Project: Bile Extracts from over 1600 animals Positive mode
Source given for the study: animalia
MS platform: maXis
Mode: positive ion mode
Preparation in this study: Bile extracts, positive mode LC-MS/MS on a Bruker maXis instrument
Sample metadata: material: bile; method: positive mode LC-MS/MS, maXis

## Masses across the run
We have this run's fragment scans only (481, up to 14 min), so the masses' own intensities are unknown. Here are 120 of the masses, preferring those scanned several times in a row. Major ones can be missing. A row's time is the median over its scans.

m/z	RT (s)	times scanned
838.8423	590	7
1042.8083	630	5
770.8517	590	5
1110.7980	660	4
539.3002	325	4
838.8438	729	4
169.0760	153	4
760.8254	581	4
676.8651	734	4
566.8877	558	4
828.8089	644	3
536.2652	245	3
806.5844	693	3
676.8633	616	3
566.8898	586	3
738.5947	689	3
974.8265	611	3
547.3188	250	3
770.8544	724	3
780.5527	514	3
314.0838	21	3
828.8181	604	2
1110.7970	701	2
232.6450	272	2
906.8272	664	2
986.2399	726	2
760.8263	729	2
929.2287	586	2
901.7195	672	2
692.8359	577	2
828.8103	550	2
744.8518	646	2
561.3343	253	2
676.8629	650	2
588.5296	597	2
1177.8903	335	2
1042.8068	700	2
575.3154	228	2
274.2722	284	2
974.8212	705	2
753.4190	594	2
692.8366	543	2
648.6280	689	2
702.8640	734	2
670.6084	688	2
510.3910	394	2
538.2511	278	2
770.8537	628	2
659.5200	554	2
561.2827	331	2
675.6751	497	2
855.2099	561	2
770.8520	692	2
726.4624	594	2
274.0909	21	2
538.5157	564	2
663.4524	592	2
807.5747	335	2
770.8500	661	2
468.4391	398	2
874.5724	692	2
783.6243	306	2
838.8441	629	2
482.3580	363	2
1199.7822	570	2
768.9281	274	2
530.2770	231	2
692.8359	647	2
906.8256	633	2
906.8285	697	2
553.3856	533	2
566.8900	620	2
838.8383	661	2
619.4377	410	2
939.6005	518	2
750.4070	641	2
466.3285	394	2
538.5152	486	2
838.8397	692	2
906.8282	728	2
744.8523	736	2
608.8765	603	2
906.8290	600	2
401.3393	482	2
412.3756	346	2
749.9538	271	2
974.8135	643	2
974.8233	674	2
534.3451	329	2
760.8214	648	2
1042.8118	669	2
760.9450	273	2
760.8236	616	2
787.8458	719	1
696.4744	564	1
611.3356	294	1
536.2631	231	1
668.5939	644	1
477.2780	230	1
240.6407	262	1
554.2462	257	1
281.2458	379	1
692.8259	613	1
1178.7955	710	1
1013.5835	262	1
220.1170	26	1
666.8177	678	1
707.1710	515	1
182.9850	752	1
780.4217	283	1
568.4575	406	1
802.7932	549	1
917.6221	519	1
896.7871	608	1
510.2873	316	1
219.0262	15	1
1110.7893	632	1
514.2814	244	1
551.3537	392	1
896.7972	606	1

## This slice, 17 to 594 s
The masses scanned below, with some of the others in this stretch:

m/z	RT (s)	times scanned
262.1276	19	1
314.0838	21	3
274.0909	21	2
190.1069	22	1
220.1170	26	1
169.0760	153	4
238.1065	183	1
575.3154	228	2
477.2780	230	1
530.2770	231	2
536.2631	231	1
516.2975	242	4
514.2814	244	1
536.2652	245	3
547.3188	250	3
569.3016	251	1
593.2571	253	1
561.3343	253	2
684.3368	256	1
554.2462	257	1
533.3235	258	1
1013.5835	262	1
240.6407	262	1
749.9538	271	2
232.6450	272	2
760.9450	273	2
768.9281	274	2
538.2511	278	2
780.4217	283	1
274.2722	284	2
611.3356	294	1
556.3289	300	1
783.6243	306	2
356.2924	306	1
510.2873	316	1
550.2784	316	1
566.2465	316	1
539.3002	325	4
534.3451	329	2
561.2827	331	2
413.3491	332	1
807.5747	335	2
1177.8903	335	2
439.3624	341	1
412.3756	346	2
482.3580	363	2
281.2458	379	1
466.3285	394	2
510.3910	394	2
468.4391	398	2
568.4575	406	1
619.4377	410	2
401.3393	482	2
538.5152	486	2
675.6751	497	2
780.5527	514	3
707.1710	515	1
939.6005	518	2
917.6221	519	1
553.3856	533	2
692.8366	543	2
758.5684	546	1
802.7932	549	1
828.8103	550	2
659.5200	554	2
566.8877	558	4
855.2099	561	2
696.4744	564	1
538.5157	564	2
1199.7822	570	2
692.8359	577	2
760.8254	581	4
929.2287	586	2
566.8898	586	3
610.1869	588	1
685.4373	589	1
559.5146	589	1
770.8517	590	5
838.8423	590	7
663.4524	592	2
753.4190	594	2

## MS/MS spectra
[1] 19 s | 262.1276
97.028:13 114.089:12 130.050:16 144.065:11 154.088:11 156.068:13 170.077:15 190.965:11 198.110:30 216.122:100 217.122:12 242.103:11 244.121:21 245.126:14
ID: Tentative composition C11H20NO6+. (p = 0.80). Likely class: Carboxylic acids and derivatives.
Peak formulas, by exact mass:
  97.028: C5H5O2+
  130.050: C5H8NO3+
  144.065: C6H10NO3+
  198.110: C10H16NO3+ loss of CH2O2 + H2O
  216.122: C10H18NO4+ loss of CH2O2

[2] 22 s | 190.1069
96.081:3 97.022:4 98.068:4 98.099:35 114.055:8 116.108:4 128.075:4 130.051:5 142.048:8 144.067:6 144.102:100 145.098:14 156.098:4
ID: The ion is C8H16NO4+. (p = 1.00). Likely class: Carboxylic acids and derivatives.
Peak formulas, by exact mass:
  114.055: C5H8NO2+ loss of C3H8O2
  130.051: C5H8NO3+ loss of C3H8O
  142.048: C6H8NO3+
  144.102: C7H14NO2+ loss of CH2O2

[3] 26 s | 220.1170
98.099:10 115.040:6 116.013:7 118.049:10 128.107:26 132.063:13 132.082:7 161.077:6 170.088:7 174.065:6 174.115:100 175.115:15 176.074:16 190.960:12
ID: C9H18NO5+; most likely C9H17NO5 as [M+H]+. No structure assigned.

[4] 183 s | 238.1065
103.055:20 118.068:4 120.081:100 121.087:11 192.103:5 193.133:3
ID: C12H15NO4, seen as [M+H]+; assigned to N-lactoyl-phenylalanine, CC(O)C(=O)NC(Cc1ccccc1)C(=O)O. (p = 0.90).
Ranked candidates for C12H15NO4 [M+H]+:
  N-lactoyl-phenylalanine, CC(O)C(=O)NC(Cc1ccccc1)C(=O)O, p=0.90
  other, p=0.10
Peak formulas, by exact mass:
  103.055: C8H7+
  120.081: C8H10N+ phenylalanine immonium
  192.103: C11H14NO2+ loss of CH2O2

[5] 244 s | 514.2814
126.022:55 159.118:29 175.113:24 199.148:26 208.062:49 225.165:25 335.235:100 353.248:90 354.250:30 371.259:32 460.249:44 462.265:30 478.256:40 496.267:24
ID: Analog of taurohyocholic acid (CC(CCC(=O)NCCS(=O)(=O)O)C1CCC2C3C(O)C(O)C4CC(O)CCC4(C)C3CCC12C); mass difference -2.0157, -H2. So [M+H]+ of C26H43NO7S. The scaffold is a hypothesis.
Peak formulas, by exact mass:
  126.022: C2H8NO3S+
  159.118: C12H15+
  175.113: C9H19OS+
  199.148: C15H19+
  335.235: C24H31O+
  460.249: C26H38NO4S+ loss of 3 H2O

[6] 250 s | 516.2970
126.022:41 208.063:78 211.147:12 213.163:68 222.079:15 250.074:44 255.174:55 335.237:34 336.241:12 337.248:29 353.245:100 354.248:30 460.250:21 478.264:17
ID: C26H46NO7S+; most likely C26H45NO7S as [M+H]+. No structure assigned. (p = 0.91). Likely class: Steroids and steroid derivatives. This scan alone may not settle the call.
Ranked candidates for C26H45NO7S [M+H]+:
  taurohyocholic acid, CC(CCC(=O)NCCS(=O)(=O)O)C1CCC2C3C(O)C(O)C4CC(O)CCC4(C)C3CCC12C, p=0.18
  CC(CCC(=O)NCCS(=O)(=O)O)C1CCC2C3(O)CCC4CC(O)CCC4(C)C3CC(O)C12C, p=0.09
  CC(CCC(=O)NCCS(=O)(=O)O)C1CCC2(O)C3C(O)CC4CC(O)CCC4(C)C3CCC12C, p=0.05
  other, p=0.68
Peak formulas, by exact mass:
  126.022: C2H8NO3S+
  208.063: C7H14NO4S+
  211.147: C16H19+
  213.163: C16H21+
  222.079: C8H16NO4S+
  250.074: C9H16NO5S+
  255.174: C18H23O+
  353.245: C24H33O2+

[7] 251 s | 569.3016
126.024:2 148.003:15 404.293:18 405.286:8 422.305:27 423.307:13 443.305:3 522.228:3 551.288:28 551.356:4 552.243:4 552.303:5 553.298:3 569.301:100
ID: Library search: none. Tentative formulas, best first: C25H50N2O8PS+, score 0.10; C32H45N2O5S+, score 0.10. Losses from the precursor: H2O to 551.288.

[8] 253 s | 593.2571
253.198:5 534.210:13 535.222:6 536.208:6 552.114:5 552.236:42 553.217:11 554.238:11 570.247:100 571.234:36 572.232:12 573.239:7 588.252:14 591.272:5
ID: Tentative composition C29H46KO8S+. This ion alone may not settle the call. Much of the strong signal is not assigned to this ion.

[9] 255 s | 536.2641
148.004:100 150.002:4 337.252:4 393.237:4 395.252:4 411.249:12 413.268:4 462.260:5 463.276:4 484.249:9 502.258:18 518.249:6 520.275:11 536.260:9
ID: Comes out with scan 5, and the two masses fit one molecule, C26H43NO7S, as [M+H]+ there and [M+Na]+ here. So this ion is probably C26H43NNaO7S+.
Peak formulas, by exact mass:
  395.252: C24H36NaO3+
  518.249: C26H41NNaO6S+ loss of H2O
  536.260: precursor

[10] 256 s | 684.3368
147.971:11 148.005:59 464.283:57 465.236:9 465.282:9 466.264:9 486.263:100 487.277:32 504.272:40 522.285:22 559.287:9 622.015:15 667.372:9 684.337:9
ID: C32H55NNaO11S+; most likely C32H55NO11S as [M+Na]+. No structure assigned. (p = 0.76).
Ranked candidates for C32H55NO11S [M+Na]+:
  CC(CCC(=O)NCCS(=O)(=O)O)C1CCC2C3CCC4CC(OC5OC(CO)C(O)C(O)C5O)CCC4(C)C3CC(O)C12C (in silico), p=0.12
  CC(CCC(=O)NCCS(=O)(=O)O)C1CCC2C3C(O)CC4CC(OC5OC(CO)C(O)C(O)C5O)CCC4(C)C3CCC12C (in silico), p=0.06
  other, p=0.82
Peak formulas, by exact mass:
  147.971: C3H2NO4S+
  522.285: C26H45NNaO6S+
  684.337: precursor

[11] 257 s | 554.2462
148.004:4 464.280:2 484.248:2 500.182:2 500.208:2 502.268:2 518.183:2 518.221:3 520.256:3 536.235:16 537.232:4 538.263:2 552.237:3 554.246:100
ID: Tentative composition C29H36N3O8+. This scan alone may not settle the call.

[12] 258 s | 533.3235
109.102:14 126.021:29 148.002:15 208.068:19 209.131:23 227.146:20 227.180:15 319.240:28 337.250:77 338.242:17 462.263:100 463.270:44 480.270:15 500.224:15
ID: Tentatively Taurocholic acid, CC(CCC(=O)NCCS(=O)(=O)O)C1CCC2C3C(O)CC4CC(O)CCC4(C)C3CC(O)C12C (C26H45NO7S, [M+NH4]+). (p = 0.69).
Ranked candidates for C26H45NO7S [M+NH4]+:
  Taurocholic acid, CC(CCC(=O)NCCS(=O)(=O)O)C1CCC2C3C(O)CC4CC(O)CCC4(C)C3CC(O)C12C, p=0.69
  CC(CCC(=O)NCCS(=O)(=O)O)C1CCC2C3(O)CCC4CC(O)CCC4(C)C3CC(O)C12C, p=0.09
  CC1CC(O)CC2CC(O)C3C(CC(O)C4(C)C(C(C)CCC(=O)NCCS(=O)(=O)O)CCC34)C12, p=0.03
  other, p=0.19
Peak formulas, by exact mass:
  109.102: C8H13+
  126.021: C2H8NO3S+
  227.146: C13H23OS+
  463.270: C23H43O7S+ loss of C3H6N2

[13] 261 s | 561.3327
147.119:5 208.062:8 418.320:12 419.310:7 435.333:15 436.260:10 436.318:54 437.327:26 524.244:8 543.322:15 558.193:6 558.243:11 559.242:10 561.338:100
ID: Tentative composition C28H50NO8S+. The selected precursor is its M+1 isotope peak. (p = 0.70)

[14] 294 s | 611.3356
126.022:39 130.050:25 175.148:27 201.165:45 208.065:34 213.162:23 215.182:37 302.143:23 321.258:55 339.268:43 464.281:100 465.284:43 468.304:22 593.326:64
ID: The ion is C32H51O11+. This ion alone may not settle the call.

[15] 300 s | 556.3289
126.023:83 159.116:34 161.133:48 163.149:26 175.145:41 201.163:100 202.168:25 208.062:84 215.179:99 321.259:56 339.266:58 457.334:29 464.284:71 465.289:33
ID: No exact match. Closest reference: Taurochenodeoxycholic acid, CC(CCC(O)=NCCS(=O)(=O)O)C1CCC2C3C(O)CC4CC(O)CCC4(C)C3CCC12C ([M+H]+ 500.3040), shifted by +56.0262 (+C3H4O). That gives C29H49NO7S ([M+H]+). The formula is firmer than the structure.
Peak formulas, by exact mass:
  126.023: C2H8NO3S+
  159.116: C12H15+
  161.133: C12H17+
  163.149: C12H19+
  201.163: C15H21+
  215.179: C16H23+
  321.259: C21H37S+
  339.266: C24H35O+
  464.284: C26H42NO4S+ loss of C3H8O3

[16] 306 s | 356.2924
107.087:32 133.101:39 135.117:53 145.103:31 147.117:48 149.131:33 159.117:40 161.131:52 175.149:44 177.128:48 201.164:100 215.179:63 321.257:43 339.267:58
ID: The ion is C24H38NO+. (p = 0.96). Likely class: Steroids and steroid derivatives.
Peak formulas, by exact mass:
  107.087: C8H11+
  133.101: C10H13+
  135.117: C10H15+
  147.117: C11H15+
  149.131: C11H17+
  159.117: C12H15+
  161.131: C12H17+
  175.149: C13H19+
  177.128: C12H17O+
  201.164: C15H21+
  215.179: C16H23+
  321.257: C24H33+ loss of H2O + NH3
  339.267: C24H35O+ loss of NH3

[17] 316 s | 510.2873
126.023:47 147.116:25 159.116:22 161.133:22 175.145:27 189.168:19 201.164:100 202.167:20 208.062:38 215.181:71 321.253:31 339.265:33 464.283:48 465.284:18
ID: Tentative composition C27H44NO6S+. (p = 0.58).
Ranked candidates for C27H45NO7S [M+H-H2O]+:
  CC(CCC(=O)NCCS(=O)(=O)O)C1CCC2C3C(O)CC4CC(OC=O)CCC4(C)C3CCC12C (in silico), p=0.14
  other, p=0.86
Peak formulas, by exact mass:
  126.023: C2H8NO3S+
  147.116: C11H15+
  159.116: C12H15+
  161.133: C12H17+
  189.168: C11H25S+
  201.164: C15H21+
  208.062: C7H14NO4S+
  339.265: C24H35O+
  464.283: C26H42NO4S+ loss of CH2O2

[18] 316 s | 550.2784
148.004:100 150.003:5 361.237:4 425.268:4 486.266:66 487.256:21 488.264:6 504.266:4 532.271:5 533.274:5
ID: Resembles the [M+Na]+ spectrum of Taurodeoxycholic acid (CC(CCC(=O)NCCS(=O)(=O)O)C1CCC2C3CCC4CC(O)CCC4(C)C3CC(O)C12C, m/z 522.2860); the precursor differs by +CO. Formula C27H45NO7S, [M+Na]+. Treat the relationship as a lead only.
Peak formulas, by exact mass:
  486.266: C26H41NNaO4S+ loss of CH2O2 + H2O
  532.271: C27H43NNaO6S+ loss of H2O

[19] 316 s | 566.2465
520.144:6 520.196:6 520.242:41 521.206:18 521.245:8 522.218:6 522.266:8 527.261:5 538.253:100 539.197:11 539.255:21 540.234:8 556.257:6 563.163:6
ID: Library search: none. Formula: undetermined. Losses from the precursor: CO to 538.253, CH2O2 to 520.242.

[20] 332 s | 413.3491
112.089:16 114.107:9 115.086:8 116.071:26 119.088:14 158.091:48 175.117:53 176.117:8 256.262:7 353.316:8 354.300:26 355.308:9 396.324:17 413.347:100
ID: C22H44N4O3, [M+H]+: C16:0 N-Acyl Arginine or an isomer (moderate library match). C(CCCCCCCCCCCCC)CC(=O)NC(CCCN=C(N)N)C(=O)O Chain, branch and double-bond positions are not determined.
Peak formulas, by exact mass:
  115.086: C5H11N2O+
  116.071: C5H10NO2+
  158.091: C6H12N3O2+
  175.117: C6H15N4O2+
  176.117: C10H14N3+
  256.262: C16H34NO+
  353.316: C21H41N2O2+ loss of CH4N2O
  354.300: C21H40NO3+ loss of CH5N3
  355.308: C19H39N4O2+ loss of C3H6O
  396.324: C22H42N3O3+ loss of NH3
  413.347: precursor

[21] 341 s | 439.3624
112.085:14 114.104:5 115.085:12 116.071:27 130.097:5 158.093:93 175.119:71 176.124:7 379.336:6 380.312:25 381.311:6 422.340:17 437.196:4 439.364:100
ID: C24H47N4O3+; most likely C24H46N4O3 as [M+H]+. No structure assigned. (p = 0.98). Likely class: Carboxylic acids and derivatives.
Peak formulas, by exact mass:
  115.085: C5H11N2O+
  116.071: C5H10NO2+
  130.097: C5H12N3O+
  158.093: C6H12N3O2+
  175.119: C6H15N4O2+
  380.312: C23H42NO3+ loss of CH5N3
  381.311: C22H41N2O3+ loss of C2H6N2
  422.340: C24H44N3O3+ loss of NH3
  439.364: precursor

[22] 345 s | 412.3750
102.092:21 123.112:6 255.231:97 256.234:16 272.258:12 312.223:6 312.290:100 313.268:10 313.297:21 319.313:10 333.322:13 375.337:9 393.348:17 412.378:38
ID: C25H50NO3+; most likely C25H49NO3 as [M+H]+. No structure assigned. (p = 0.81). Likely class: Fatty Acyls. This scan alone may not settle the call.
Ranked candidates for C25H49NO3 [M+H]+:
  CCCCCCCCCCCCCC(=O)OCCN1C(C)(C)CC(O)CC1(C)C (in silico), p=0.15
  other, p=0.85
Peak formulas, by exact mass:
  102.092: C5H12NO+
  255.231: C16H31O2+
  272.258: C16H34NO2+
  312.290: C19H38NO2+
  412.378: precursor

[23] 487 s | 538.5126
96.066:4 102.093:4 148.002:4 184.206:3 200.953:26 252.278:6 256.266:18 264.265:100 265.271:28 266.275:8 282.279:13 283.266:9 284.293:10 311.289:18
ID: The ion is C34H68NO3+. This scan alone may not settle the call. Much of the strong signal is not assigned to this ion.

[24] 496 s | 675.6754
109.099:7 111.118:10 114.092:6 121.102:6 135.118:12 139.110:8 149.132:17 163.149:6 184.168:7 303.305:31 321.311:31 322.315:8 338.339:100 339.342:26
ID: The ion is C44H87N2O2+. (p = 0.97).
Peak formulas, by exact mass:
  111.118: C8H15+
  114.092: C6H12NO+
  121.102: C9H13+
  135.118: C10H15+
  139.110: C9H15O+
  149.132: C11H17+
  163.149: C12H19+
  184.168: C11H22NO+
  303.305: C22H39+
  338.339: C22H44NO+

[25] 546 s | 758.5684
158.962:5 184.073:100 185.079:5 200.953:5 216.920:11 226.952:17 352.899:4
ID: [M+H]+ of PC 34:2, C42H80NO8P (rule-based lipid annotation). Sum composition; the individual chains are not resolved.
Peak formulas, by exact mass:
  184.073: C5H15NO4P+
  185.079: C9H13O4+

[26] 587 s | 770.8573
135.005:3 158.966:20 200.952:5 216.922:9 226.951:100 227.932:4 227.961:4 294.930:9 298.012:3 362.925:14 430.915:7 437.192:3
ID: Reads as salt cluster ion (C11H7O18F6Na10+). (p = 0.90)

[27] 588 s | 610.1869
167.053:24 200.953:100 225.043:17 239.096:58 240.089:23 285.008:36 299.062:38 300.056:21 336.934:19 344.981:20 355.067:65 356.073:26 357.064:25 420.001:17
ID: Reads as siloxane background ion. (p = 0.95)

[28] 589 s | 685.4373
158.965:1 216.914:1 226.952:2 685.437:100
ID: The ion is C42H63NaO4P+. This ion alone may not settle the call.

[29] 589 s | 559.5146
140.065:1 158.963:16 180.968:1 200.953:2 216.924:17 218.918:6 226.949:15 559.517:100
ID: Reads as inorganic or metal-containing ion. (p = 0.80)

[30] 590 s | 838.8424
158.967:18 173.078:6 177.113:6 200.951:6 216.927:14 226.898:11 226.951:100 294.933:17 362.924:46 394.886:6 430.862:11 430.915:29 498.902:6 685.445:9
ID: Reads as salt cluster ion. (p = 0.89)

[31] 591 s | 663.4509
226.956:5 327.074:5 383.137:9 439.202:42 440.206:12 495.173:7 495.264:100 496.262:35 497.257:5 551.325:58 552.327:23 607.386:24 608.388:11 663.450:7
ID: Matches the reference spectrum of Tris(2,4-di-tert-butylphenyl)phosphate. Formula C42H63O4P, ion [M+H]+, structure CC(C)(C)c1ccc(OP(=O)(Oc2ccc(C(C)(C)C)cc2C(C)(C)C)Oc2ccc(C(C)(C)C)cc2C(C)(C)C)c(C(C)(C)C)c1. Stereochemistry is not determined. Class: Organic acids and derivatives / Organic phosphoric acids and derivatives.
Peak formulas, by exact mass:
  383.137: C22H24O4P+
  439.202: C26H32O4P+
  495.264: C30H40O4P+
  551.325: C34H48O4P+
  663.450: precursor

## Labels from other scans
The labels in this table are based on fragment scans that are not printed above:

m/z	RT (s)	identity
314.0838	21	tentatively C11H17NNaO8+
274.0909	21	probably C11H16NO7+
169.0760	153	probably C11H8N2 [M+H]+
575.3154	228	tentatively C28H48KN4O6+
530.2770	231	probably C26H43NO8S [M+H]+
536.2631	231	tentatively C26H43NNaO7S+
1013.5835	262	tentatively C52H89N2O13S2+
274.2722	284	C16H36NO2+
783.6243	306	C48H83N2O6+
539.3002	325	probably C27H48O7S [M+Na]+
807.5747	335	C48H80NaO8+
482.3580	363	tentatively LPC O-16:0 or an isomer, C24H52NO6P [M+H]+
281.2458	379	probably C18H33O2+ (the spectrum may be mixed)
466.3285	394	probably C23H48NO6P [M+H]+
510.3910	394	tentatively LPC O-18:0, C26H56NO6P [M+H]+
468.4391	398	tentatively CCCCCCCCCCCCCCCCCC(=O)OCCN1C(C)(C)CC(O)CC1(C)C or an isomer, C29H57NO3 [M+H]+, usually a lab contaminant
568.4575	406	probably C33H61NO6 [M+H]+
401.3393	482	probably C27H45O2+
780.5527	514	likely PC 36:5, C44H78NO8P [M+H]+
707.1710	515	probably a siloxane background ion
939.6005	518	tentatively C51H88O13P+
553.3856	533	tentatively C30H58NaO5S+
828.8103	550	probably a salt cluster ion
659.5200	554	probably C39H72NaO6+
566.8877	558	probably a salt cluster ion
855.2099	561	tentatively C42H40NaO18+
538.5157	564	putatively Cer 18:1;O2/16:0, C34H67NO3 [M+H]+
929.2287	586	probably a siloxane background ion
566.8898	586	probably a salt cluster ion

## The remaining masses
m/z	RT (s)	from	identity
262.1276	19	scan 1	tentatively C11H20NO6+
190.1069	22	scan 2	C8H16NO4+
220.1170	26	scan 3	probably C9H17NO5 [M+H]+
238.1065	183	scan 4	N-lactoyl-phenylalanine, C12H15NO4 [M+H]+
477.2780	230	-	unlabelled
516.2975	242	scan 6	probably C26H45NO7S [M+H]+
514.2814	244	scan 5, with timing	probably [M+H]+ of the molecule that gives 536.2652 (C26H43NO7S)
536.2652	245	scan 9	probably C26H43NO7S [M+Na]+
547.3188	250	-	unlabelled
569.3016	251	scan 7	unlabelled
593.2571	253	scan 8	tentatively C29H46KO8S+ (the spectrum may be mixed)
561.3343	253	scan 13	perhaps an isotope peak of C28H50NO8S+
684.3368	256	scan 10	probably C32H55NO11S [M+Na]+
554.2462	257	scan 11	tentatively C29H36N3O8+
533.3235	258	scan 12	tentatively Taurocholic acid, C26H45NO7S [M+NH4]+
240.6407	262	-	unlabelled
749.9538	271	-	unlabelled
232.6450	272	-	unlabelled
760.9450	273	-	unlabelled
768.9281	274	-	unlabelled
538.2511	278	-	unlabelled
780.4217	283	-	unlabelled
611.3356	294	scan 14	probably C32H51O11+
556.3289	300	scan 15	probably C29H49NO7S [M+H]+
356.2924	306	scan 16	C24H38NO+
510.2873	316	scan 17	tentatively C27H44NO6S+
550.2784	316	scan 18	probably C27H45NO7S [M+Na]+
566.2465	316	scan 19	unlabelled
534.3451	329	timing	probably [M+NH4]+ of the molecule that gives 539.3002 (C27H48O7S)
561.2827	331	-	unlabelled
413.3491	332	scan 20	tentatively C16:0 N-Acyl Arginine or an isomer, C22H44N4O3 [M+H]+
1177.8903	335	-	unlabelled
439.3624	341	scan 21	probably C24H46N4O3 [M+H]+
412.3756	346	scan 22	probably C25H49NO3 [M+H]+
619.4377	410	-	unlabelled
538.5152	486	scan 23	probably C34H68NO3+ (the spectrum may be mixed)
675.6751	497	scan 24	C44H87N2O2+
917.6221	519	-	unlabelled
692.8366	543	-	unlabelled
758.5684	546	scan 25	PC 34:2, C42H80NO8P [M+H]+
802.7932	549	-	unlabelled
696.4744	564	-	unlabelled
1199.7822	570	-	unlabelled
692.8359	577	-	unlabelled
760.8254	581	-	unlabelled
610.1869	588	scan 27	probably a siloxane background ion
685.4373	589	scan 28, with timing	probably [M+Na]+ of the molecule that gives 663.4524 (putatively Tris(2,4-di-tert-butylphenyl)phosphate), usually a lab contaminant
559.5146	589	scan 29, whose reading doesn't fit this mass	unlabelled
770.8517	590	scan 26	probably a salt cluster ion
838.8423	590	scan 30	probably a salt cluster ion
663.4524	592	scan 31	putatively Tris(2,4-di-tert-butylphenyl)phosphate, C42H63O4P [M+H]+, usually a lab contaminant
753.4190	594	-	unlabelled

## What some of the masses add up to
- At 245 s, 2 masses probably come from one molecule, C26H43NO7S: 536.2652 [M+Na]+ and 514.2814 [M+H]+.
- At 325 s, 2 masses probably come from one molecule, C27H48O7S: 539.3002 [M+Na]+ and 534.3451 [M+NH4]+.
- At 592 s, 2 masses probably come from one molecule, putatively Tris(2,4-di-tert-butylphenyl)phosphate (C42H63O4P), usually a lab contaminant: 663.4524 [M+H]+ and 685.4373 [M+Na]+.